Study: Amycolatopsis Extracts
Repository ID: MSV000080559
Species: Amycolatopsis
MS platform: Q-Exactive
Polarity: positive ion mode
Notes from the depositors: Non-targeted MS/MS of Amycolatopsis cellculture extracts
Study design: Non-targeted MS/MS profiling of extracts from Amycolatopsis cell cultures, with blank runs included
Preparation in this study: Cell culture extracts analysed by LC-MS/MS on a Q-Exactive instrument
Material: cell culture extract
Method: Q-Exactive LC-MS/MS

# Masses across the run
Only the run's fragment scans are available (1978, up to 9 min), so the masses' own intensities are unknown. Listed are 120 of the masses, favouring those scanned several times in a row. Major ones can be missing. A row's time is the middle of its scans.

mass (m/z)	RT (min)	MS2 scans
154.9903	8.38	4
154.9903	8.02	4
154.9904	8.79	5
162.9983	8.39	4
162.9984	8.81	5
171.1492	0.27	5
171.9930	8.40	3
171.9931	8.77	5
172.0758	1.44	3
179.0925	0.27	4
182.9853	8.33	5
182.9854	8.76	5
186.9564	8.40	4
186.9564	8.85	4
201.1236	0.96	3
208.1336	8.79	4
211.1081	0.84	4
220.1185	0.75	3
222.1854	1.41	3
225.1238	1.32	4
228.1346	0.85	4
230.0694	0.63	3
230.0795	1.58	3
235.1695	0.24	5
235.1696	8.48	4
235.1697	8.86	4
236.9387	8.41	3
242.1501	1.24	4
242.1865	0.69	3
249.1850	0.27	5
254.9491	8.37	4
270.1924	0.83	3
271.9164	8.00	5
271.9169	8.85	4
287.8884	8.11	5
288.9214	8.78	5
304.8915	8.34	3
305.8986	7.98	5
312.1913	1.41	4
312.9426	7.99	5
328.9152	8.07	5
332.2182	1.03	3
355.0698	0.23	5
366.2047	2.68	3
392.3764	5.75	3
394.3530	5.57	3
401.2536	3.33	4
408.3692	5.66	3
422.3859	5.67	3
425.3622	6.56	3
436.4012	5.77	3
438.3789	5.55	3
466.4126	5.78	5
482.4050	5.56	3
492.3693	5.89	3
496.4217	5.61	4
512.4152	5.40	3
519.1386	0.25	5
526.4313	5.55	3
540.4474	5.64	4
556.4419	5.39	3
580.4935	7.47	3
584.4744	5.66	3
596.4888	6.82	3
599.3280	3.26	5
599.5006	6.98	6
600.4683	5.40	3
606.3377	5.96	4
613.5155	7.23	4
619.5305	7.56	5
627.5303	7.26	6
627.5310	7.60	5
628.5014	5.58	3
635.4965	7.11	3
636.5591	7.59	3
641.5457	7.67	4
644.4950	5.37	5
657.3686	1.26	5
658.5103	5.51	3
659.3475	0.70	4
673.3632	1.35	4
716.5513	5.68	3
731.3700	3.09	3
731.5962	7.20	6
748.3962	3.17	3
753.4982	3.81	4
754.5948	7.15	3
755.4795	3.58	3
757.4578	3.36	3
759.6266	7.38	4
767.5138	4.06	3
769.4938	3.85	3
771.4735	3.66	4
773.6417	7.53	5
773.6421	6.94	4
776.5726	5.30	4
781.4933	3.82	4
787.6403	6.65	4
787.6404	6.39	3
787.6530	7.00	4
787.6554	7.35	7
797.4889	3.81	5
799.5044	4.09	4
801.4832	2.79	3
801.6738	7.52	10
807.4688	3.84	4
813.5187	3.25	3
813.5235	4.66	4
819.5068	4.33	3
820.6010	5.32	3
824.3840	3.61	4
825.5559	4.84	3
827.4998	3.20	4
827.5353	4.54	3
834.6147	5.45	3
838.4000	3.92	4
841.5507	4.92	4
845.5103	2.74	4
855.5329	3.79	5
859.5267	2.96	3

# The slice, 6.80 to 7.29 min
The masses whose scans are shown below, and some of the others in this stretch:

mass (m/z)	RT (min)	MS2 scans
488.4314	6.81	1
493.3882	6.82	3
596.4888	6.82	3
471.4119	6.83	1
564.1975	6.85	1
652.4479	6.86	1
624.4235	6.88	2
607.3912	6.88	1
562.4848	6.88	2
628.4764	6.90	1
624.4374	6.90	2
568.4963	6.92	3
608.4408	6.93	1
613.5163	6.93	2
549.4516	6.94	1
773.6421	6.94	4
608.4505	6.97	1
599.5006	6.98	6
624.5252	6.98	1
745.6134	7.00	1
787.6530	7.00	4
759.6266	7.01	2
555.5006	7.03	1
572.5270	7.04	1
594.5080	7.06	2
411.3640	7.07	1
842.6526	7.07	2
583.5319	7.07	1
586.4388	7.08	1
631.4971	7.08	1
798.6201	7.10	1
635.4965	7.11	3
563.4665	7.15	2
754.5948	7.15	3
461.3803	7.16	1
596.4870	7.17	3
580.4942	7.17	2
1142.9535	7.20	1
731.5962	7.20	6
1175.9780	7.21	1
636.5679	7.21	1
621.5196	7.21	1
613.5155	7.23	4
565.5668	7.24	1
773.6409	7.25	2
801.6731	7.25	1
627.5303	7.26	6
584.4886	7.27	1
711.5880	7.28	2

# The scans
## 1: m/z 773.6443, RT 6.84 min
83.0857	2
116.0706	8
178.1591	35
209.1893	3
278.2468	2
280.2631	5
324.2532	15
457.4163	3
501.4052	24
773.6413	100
By mass alone: 116.0706 C5H10NO2+, 83.0857 C6H11+.

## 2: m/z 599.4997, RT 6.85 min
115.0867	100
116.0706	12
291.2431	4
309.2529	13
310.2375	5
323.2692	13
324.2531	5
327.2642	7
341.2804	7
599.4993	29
Likely formula C34H66N2O6 ([M+H]+, ion C34H67N2O6+).
Peak assignments: 599.4993 C34H67N2O6+ precursor | 341.2804 C19H37N2O3+ | 327.2642 C18H35N2O3+ | 324.2531 C19H34NO3+ | 323.2692 C19H35N2O2+ | 310.2375 C18H32NO3+ | 309.2529 C18H33N2O2+ | 116.0706 C5H10NO2+ | 115.0867 C5H11N2O+

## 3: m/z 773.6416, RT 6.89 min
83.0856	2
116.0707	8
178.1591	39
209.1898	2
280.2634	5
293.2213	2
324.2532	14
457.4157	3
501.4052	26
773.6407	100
By mass alone: 116.0707 C5H10NO2+, 83.0856 C6H11+.

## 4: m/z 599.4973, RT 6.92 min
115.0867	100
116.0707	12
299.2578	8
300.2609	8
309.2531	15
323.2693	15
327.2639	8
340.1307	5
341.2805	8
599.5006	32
Likely formula C34H66N2O6 ([M+H]+, ion C34H67N2O6+). Class: Carboxylic acids and derivatives.
Peak assignments: 599.5006 C34H67N2O6+ precursor | 341.2805 C19H37N2O3+ | 327.2639 C18H35N2O3+ | 323.2693 C19H35N2O2+ | 309.2531 C18H33N2O2+ | 299.2578 C18H35O3+ | 116.0707 C5H10NO2+ | 115.0867 C5H11N2O+

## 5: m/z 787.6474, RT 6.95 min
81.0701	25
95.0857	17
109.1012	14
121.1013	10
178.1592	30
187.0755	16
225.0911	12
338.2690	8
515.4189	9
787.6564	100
By mass alone: 121.1013 C9H13+, 109.1012 C8H13+, 95.0857 C7H11+, 81.0701 C6H9+.

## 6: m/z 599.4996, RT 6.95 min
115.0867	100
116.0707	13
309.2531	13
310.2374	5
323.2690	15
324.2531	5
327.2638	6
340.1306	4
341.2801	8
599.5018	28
Likely formula C34H66N2O6 ([M+H]+, ion C34H67N2O6+). Class: Carboxylic acids and derivatives.
Peak assignments: 599.5018 C34H67N2O6+ precursor | 341.2801 C19H37N2O3+ | 327.2638 C18H35N2O3+ | 324.2531 C19H34NO3+ | 323.2690 C19H35N2O2+ | 310.2374 C18H32NO3+ | 309.2531 C18H33N2O2+ | 116.0707 C5H10NO2+ | 115.0867 C5H11N2O+

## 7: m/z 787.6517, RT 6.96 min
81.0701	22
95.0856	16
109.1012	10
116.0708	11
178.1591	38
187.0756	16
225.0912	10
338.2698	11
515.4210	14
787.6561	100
By mass alone: 116.0708 C5H10NO2+, 109.1012 C8H13+, 95.0856 C7H11+, 81.0701 C6H9+.

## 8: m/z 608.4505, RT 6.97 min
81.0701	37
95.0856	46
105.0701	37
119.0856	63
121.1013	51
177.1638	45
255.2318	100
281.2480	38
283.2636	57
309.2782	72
By mass alone: 121.1013 C9H13+, 119.0856 C9H11+, 105.0701 C8H9+, 95.0856 C7H11+, 81.0701 C6H9+. Candidate ion formulas, none certain: C35H62NO7+, score 0.44.

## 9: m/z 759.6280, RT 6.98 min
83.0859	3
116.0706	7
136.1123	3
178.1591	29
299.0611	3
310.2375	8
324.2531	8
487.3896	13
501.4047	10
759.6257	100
By mass alone: 136.1123 C9H14N+, 116.0706 C5H10NO2+, 83.0859 C6H11+.

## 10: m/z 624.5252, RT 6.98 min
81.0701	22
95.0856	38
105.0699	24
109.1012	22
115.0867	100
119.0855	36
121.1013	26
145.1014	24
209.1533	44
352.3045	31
By mass alone: 145.1014 C11H13+, 121.1013 C9H13+, 119.0855 C9H11+, 115.0867 C5H11N2O+, 109.1012 C8H13+, 105.0699 C8H9+, 95.0856 C7H11+, 81.0701 C6H9+.

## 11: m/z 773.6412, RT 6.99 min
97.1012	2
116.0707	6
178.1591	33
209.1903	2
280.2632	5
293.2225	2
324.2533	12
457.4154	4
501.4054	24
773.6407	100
By mass alone: 116.0707 C5H10NO2+, 97.1012 C7H13+.

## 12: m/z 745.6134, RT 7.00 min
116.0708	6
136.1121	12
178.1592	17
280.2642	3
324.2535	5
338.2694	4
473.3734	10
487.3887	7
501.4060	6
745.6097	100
By mass alone: 136.1121 C9H14N+, 116.0708 C5H10NO2+.

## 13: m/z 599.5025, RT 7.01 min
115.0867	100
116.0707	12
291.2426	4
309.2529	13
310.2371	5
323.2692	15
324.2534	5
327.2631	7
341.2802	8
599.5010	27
Likely formula C34H66N2O6 ([M+H]+, ion C34H67N2O6+). Class: Carboxylic acids and derivatives.
Peak assignments: 599.5010 C34H67N2O6+ precursor | 341.2802 C19H37N2O3+ | 327.2631 C18H35N2O3+ | 324.2534 C19H34NO3+ | 323.2692 C19H35N2O2+ | 310.2371 C18H32NO3+ | 309.2529 C18H33N2O2+ | 116.0707 C5H10NO2+ | 115.0867 C5H11N2O+

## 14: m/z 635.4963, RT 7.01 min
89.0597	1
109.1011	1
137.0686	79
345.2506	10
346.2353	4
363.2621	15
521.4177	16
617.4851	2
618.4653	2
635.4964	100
Likely formula C35H68N2O6 ([M+Na]+, ion C35H68N2NaO6+). Class: Carboxylic acids and derivatives. This ion alone may not settle the call.
Peak assignments: 635.4964 C35H68N2NaO6+ precursor | 363.2621 C19H36N2NaO3+ | 346.2353 C19H33NNaO3+ | 345.2506 C19H34N2NaO2+ | 137.0686 C5H10N2NaO+

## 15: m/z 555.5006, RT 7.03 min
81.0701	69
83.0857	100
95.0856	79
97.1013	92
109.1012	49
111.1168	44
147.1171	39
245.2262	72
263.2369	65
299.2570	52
Likely formula C34H66O5 ([M+H]+, ion C34H67O5+).
Peak assignments: 299.2570 C18H35O3+ | 263.2369 C18H31O+ | 245.2262 C18H29+ | 147.1171 C11H15+ | 111.1168 C8H15+ | 109.1012 C8H13+ | 97.1013 C7H13+ | 95.0856 C7H11+ | 83.0857 C6H11+ | 81.0701 C6H9+

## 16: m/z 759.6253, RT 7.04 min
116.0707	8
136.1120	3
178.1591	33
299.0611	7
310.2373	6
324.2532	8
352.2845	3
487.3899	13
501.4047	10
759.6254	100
Ion formula probably C46H83N2O6+. This ion alone may not settle the call.
Peak assignments: 759.6254 C46H83N2O6+ precursor | 501.4047 C31H53N2O3+ | 487.3899 C30H51N2O3+ | 352.2845 C21H38NO3+ | 324.2532 C19H34NO3+ | 310.2373 C18H32NO3+ | 178.1591 C12H20N+ | 136.1120 C9H14N+ | 116.0707 C5H10NO2+

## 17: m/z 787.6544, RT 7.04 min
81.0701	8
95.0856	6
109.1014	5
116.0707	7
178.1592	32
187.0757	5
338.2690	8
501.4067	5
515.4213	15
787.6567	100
By mass alone: 116.0707 C5H10NO2+, 109.1014 C8H13+, 95.0856 C7H11+, 81.0701 C6H9+.

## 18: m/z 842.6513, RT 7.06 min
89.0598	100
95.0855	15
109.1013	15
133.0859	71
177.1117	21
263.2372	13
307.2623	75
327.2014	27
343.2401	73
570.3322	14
By mass alone: 109.1013 C8H13+, 95.0855 C7H11+, 89.0598 C4H9O2+. Possible markers: 89.0598 (polyethylene glycol unit).

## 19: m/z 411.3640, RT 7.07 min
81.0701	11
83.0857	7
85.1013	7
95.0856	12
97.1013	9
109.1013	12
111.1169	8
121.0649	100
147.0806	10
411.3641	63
Composition C29H47O+; not identified further.
Structure candidates for C29H46O [M+H]+, most likely first: stigmast-1,4-dien-3-one, CCC(CCC(C)C1CCC2C3CCC4=CC(=O)C=CC4(C)C3CCC12C)C(C)C 0.40 | 5DFB5B8A-B23B-476A-A16D-E3081D5A7195, CCC(CCC(C)C1CCC2C3CCC4=CC=CC(=O)C4(C)C3CCC12C)C(C)C 0.04 | none of these 0.56
Peak assignments: 411.3641 C29H47O+ precursor | 147.0806 C10H11O+ | 121.0649 C8H9O+ | 111.1169 C8H15+ | 109.1013 C8H13+ | 97.1013 C7H13+ | 95.0856 C7H11+ | 85.1013 C6H13+ | 83.0857 C6H11+ | 81.0701 C6H9+

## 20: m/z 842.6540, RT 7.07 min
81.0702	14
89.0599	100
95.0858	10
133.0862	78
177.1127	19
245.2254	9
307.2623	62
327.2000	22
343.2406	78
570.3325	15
By mass alone: 133.0862 C6H13O3+, 95.0858 C7H11+, 89.0599 C4H9O2+, 81.0702 C6H9+. Possible markers: 133.0862 (polyethylene glycol unit), 89.0599 (polyethylene glycol unit).

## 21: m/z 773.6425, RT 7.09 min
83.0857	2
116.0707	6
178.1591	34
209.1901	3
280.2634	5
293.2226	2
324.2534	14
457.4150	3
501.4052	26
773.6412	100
By mass alone: 116.0707 C5H10NO2+, 83.0857 C6H11+.

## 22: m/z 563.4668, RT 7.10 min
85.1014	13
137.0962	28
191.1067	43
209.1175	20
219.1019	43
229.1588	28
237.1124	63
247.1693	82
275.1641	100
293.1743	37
Likely formula C35H62O5 ([M+H]+, ion C35H63O5+).
Peak assignments: 293.1743 C17H25O4+ | 275.1641 C17H23O3+ | 247.1693 C16H23O2+ | 237.1124 C13H17O4+ | 229.1588 C16H21O+ | 219.1019 C13H15O3+ | 209.1175 C12H17O3+ | 191.1067 C12H15O2+ | 137.0962 C9H13O+ | 85.1014 C6H13+

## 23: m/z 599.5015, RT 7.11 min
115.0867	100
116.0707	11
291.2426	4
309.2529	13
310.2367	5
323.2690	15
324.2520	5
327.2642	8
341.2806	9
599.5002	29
Likely formula C34H66N2O6 ([M+H]+, ion C34H67N2O6+). Class: Carboxylic acids and derivatives.
Peak assignments: 599.5002 C34H67N2O6+ precursor | 341.2806 C19H37N2O3+ | 327.2642 C18H35N2O3+ | 324.2520 C19H34NO3+ | 323.2690 C19H35N2O2+ | 310.2367 C18H32NO3+ | 309.2529 C18H33N2O2+ | 116.0707 C5H10NO2+ | 115.0867 C5H11N2O+

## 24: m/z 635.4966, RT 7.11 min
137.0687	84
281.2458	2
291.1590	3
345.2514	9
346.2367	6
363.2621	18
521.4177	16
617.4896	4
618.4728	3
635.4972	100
Likely formula C35H68N2O6 ([M+Na]+, ion C35H68N2NaO6+). Class: Carboxylic acids and derivatives. This ion alone may not settle the call.
Peak assignments: 635.4972 C35H68N2NaO6+ precursor | 617.4896 C35H66N2NaO5+ | 363.2621 C19H36N2NaO3+ | 345.2514 C19H34N2NaO2+ | 137.0687 C5H10N2NaO+

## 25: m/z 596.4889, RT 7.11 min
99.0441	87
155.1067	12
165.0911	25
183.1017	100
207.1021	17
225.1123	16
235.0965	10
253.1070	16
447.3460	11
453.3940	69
Likely formula C35H62O6 ([M+NH4]+, ion C35H66NO6+).
Peak assignments: 453.3940 C28H53O4+ | 253.1070 C13H17O5+ | 235.0965 C13H15O4+ | 225.1123 C12H17O4+ | 207.1021 C12H15O3+ | 183.1017 C10H15O3+ | 165.0911 C10H13O2+ | 155.1067 C9H15O2+ | 99.0441 C5H7O2+

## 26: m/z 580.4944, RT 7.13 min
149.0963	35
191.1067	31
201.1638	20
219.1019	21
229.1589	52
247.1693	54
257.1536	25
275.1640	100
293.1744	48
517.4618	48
Elutes with scan 22, and the two masses fit one molecule, C35H62O5, as [M+H]+ there and [M+NH4]+ here. So this ion is probably C35H66NO5+.
Peak assignments: 517.4618 C34H61O3+ | 293.1744 C17H25O4+ | 275.1640 C17H23O3+ | 257.1536 C17H21O2+ | 247.1693 C16H23O2+ | 229.1589 C16H21O+ | 219.1019 C13H15O3+ | 201.1638 C15H21+ | 191.1067 C12H15O2+ | 149.0963 C10H13O+

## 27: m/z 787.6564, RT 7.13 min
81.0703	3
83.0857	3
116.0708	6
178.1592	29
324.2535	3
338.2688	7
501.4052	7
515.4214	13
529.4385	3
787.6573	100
By mass alone: 116.0708 C5H10NO2+, 83.0857 C6H11+, 81.0703 C6H9+.

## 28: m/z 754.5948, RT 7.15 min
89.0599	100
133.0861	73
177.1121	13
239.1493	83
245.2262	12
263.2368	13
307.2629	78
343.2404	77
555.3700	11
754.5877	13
By mass alone: 133.0861 C6H13O3+, 89.0599 C4H9O2+. Possible markers: 133.0861 (polyethylene glycol unit), 89.0599 (polyethylene glycol unit).

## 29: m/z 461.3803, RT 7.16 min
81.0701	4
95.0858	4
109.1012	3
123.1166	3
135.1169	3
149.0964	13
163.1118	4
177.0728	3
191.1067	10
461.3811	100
By mass alone: 149.0964 C10H13O+, 135.1169 C10H15+, 123.1166 C9H15+, 109.1012 C8H13+, 95.0858 C7H11+, 81.0701 C6H9+.

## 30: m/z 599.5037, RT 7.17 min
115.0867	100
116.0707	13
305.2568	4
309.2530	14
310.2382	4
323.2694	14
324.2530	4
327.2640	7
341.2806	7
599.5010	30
Likely formula C34H66N2O6 ([M+H]+, ion C34H67N2O6+). Class: Carboxylic acids and derivatives.
Peak assignments: 599.5010 C34H67N2O6+ precursor | 341.2806 C19H37N2O3+ | 327.2640 C18H35N2O3+ | 324.2530 C19H34NO3+ | 323.2694 C19H35N2O2+ | 310.2382 C18H32NO3+ | 309.2530 C18H33N2O2+ | 116.0707 C5H10NO2+ | 115.0867 C5H11N2O+

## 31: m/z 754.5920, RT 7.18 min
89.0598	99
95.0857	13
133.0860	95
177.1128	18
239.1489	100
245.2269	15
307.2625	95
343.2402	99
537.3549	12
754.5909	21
By mass alone: 95.0857 C7H11+, 89.0598 C4H9O2+. Possible markers: 89.0598 (polyethylene glycol unit).

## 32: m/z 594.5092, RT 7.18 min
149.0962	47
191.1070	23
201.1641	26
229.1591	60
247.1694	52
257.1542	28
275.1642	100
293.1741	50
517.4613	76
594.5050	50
Likely formula C36H64O5 ([M+NH4]+, ion C36H68NO5+).
Peak assignments: 594.5050 C36H68NO5+ precursor | 517.4613 C34H61O3+ | 293.1741 C17H25O4+ | 275.1642 C17H23O3+ | 257.1542 C17H21O2+ | 247.1694 C16H23O2+ | 229.1591 C16H21O+ | 201.1641 C15H21+ | 191.1070 C12H15O2+ | 149.0962 C10H13O+

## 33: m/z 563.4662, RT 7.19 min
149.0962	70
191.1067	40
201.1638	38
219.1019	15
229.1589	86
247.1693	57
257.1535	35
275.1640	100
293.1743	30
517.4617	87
Composition C35H63O5+; not identified further.
Peak assignments: 517.4617 C34H61O3+ | 293.1743 C17H25O4+ | 275.1640 C17H23O3+ | 257.1535 C17H21O2+ | 247.1693 C16H23O2+ | 229.1589 C16H21O+ | 219.1019 C13H15O3+ | 201.1638 C15H21+ | 191.1067 C12H15O2+ | 149.0962 C10H13O+

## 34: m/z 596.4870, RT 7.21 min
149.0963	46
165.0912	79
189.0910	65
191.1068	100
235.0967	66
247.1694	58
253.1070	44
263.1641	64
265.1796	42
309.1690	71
Ion formula probably C35H66NO6+. This scan alone may not settle the call.
Peak assignments: 309.1690 C17H25O5+ | 265.1796 C16H25O3+ | 263.1641 C16H23O3+ | 253.1070 C13H17O5+ | 247.1694 C16H23O2+ | 235.0967 C13H15O4+ | 191.1068 C12H15O2+ | 189.0910 C12H13O2+ | 165.0912 C10H13O2+ | 149.0963 C10H13O+

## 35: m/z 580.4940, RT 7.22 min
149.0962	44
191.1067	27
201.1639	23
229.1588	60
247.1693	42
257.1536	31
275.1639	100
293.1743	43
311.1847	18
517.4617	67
Appears at about the same time as scan 22, and the two masses fit one molecule, C35H62O5, as [M+H]+ there and [M+NH4]+ here. That would make the ion C35H66NO5+.
Peak assignments: 517.4617 C34H61O3+ | 311.1847 C17H27O5+ | 293.1743 C17H25O4+ | 275.1639 C17H23O3+ | 257.1536 C17H21O2+ | 247.1693 C16H23O2+ | 229.1588 C16H21O+ | 201.1639 C15H21+ | 191.1067 C12H15O2+ | 149.0962 C10H13O+

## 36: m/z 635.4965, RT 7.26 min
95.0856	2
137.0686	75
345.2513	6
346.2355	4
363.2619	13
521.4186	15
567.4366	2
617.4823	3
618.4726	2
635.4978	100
Likely formula C35H68N2O6 ([M+Na]+, ion C35H68N2NaO6+). This ion alone may not settle the call.
Peak assignments: 635.4978 C35H68N2NaO6+ precursor | 363.2619 C19H36N2NaO3+ | 346.2355 C19H33NNaO3+ | 345.2513 C19H34N2NaO2+ | 137.0686 C5H10N2NaO+

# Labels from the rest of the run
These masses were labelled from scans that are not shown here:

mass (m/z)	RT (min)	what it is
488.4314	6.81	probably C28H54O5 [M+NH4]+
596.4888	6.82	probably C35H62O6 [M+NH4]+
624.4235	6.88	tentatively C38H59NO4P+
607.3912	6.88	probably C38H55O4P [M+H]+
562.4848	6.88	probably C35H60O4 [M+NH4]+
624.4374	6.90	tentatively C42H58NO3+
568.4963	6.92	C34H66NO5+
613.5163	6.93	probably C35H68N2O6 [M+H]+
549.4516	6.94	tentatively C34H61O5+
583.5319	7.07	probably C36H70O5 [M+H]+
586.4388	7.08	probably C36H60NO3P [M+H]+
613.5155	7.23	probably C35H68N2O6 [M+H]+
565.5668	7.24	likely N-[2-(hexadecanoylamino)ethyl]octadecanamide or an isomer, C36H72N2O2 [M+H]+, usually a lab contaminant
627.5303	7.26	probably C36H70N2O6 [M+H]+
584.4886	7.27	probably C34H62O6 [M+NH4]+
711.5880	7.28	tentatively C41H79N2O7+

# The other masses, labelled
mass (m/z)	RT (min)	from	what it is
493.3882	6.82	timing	probably [M+Na]+ of the molecule that gives 488.4314 (C28H54O5)
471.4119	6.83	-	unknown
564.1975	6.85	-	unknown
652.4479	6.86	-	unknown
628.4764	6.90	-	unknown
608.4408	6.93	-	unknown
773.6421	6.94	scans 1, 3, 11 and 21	unknown
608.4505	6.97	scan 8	unknown
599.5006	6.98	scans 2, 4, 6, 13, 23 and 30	probably C34H66N2O6 [M+H]+
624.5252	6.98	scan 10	unknown
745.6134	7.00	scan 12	unknown
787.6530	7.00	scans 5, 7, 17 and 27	unknown
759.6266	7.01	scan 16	tentatively C46H83N2O6+
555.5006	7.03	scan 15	probably C34H66O5 [M+H]+
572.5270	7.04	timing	probably [M+NH4]+ of the molecule that gives 555.5006 (C34H66O5)
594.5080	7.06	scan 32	probably C36H64O5 [M+NH4]+
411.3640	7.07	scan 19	C29H47O+
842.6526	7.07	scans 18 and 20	unknown
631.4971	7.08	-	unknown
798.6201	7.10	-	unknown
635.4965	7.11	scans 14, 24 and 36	probably C35H68N2O6 [M+Na]+
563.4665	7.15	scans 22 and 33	probably C35H62O5 [M+H]+
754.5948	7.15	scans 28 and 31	unknown
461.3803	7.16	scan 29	unknown
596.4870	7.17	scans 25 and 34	probably C35H62O6 [M+NH4]+
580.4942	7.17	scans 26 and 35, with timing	probably [M+NH4]+ of the molecule that gives 563.4665 (C35H62O5)
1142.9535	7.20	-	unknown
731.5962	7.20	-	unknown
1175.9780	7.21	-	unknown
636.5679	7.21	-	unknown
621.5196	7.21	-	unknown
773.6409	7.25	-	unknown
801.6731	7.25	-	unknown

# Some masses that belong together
- At 6.81 min, 2 masses probably come from one molecule, C28H54O5: 488.4314 [M+NH4]+ and 493.3882 [M+Na]+.
- At 7.03 min, 2 masses probably come from one molecule, C34H66O5: 555.5006 [M+H]+ and 572.5270 [M+NH4]+.
- At 7.15 min, 2 masses probably come from one molecule, C35H62O5: 563.4665 [M+H]+ and 580.4942 [M+NH4]+.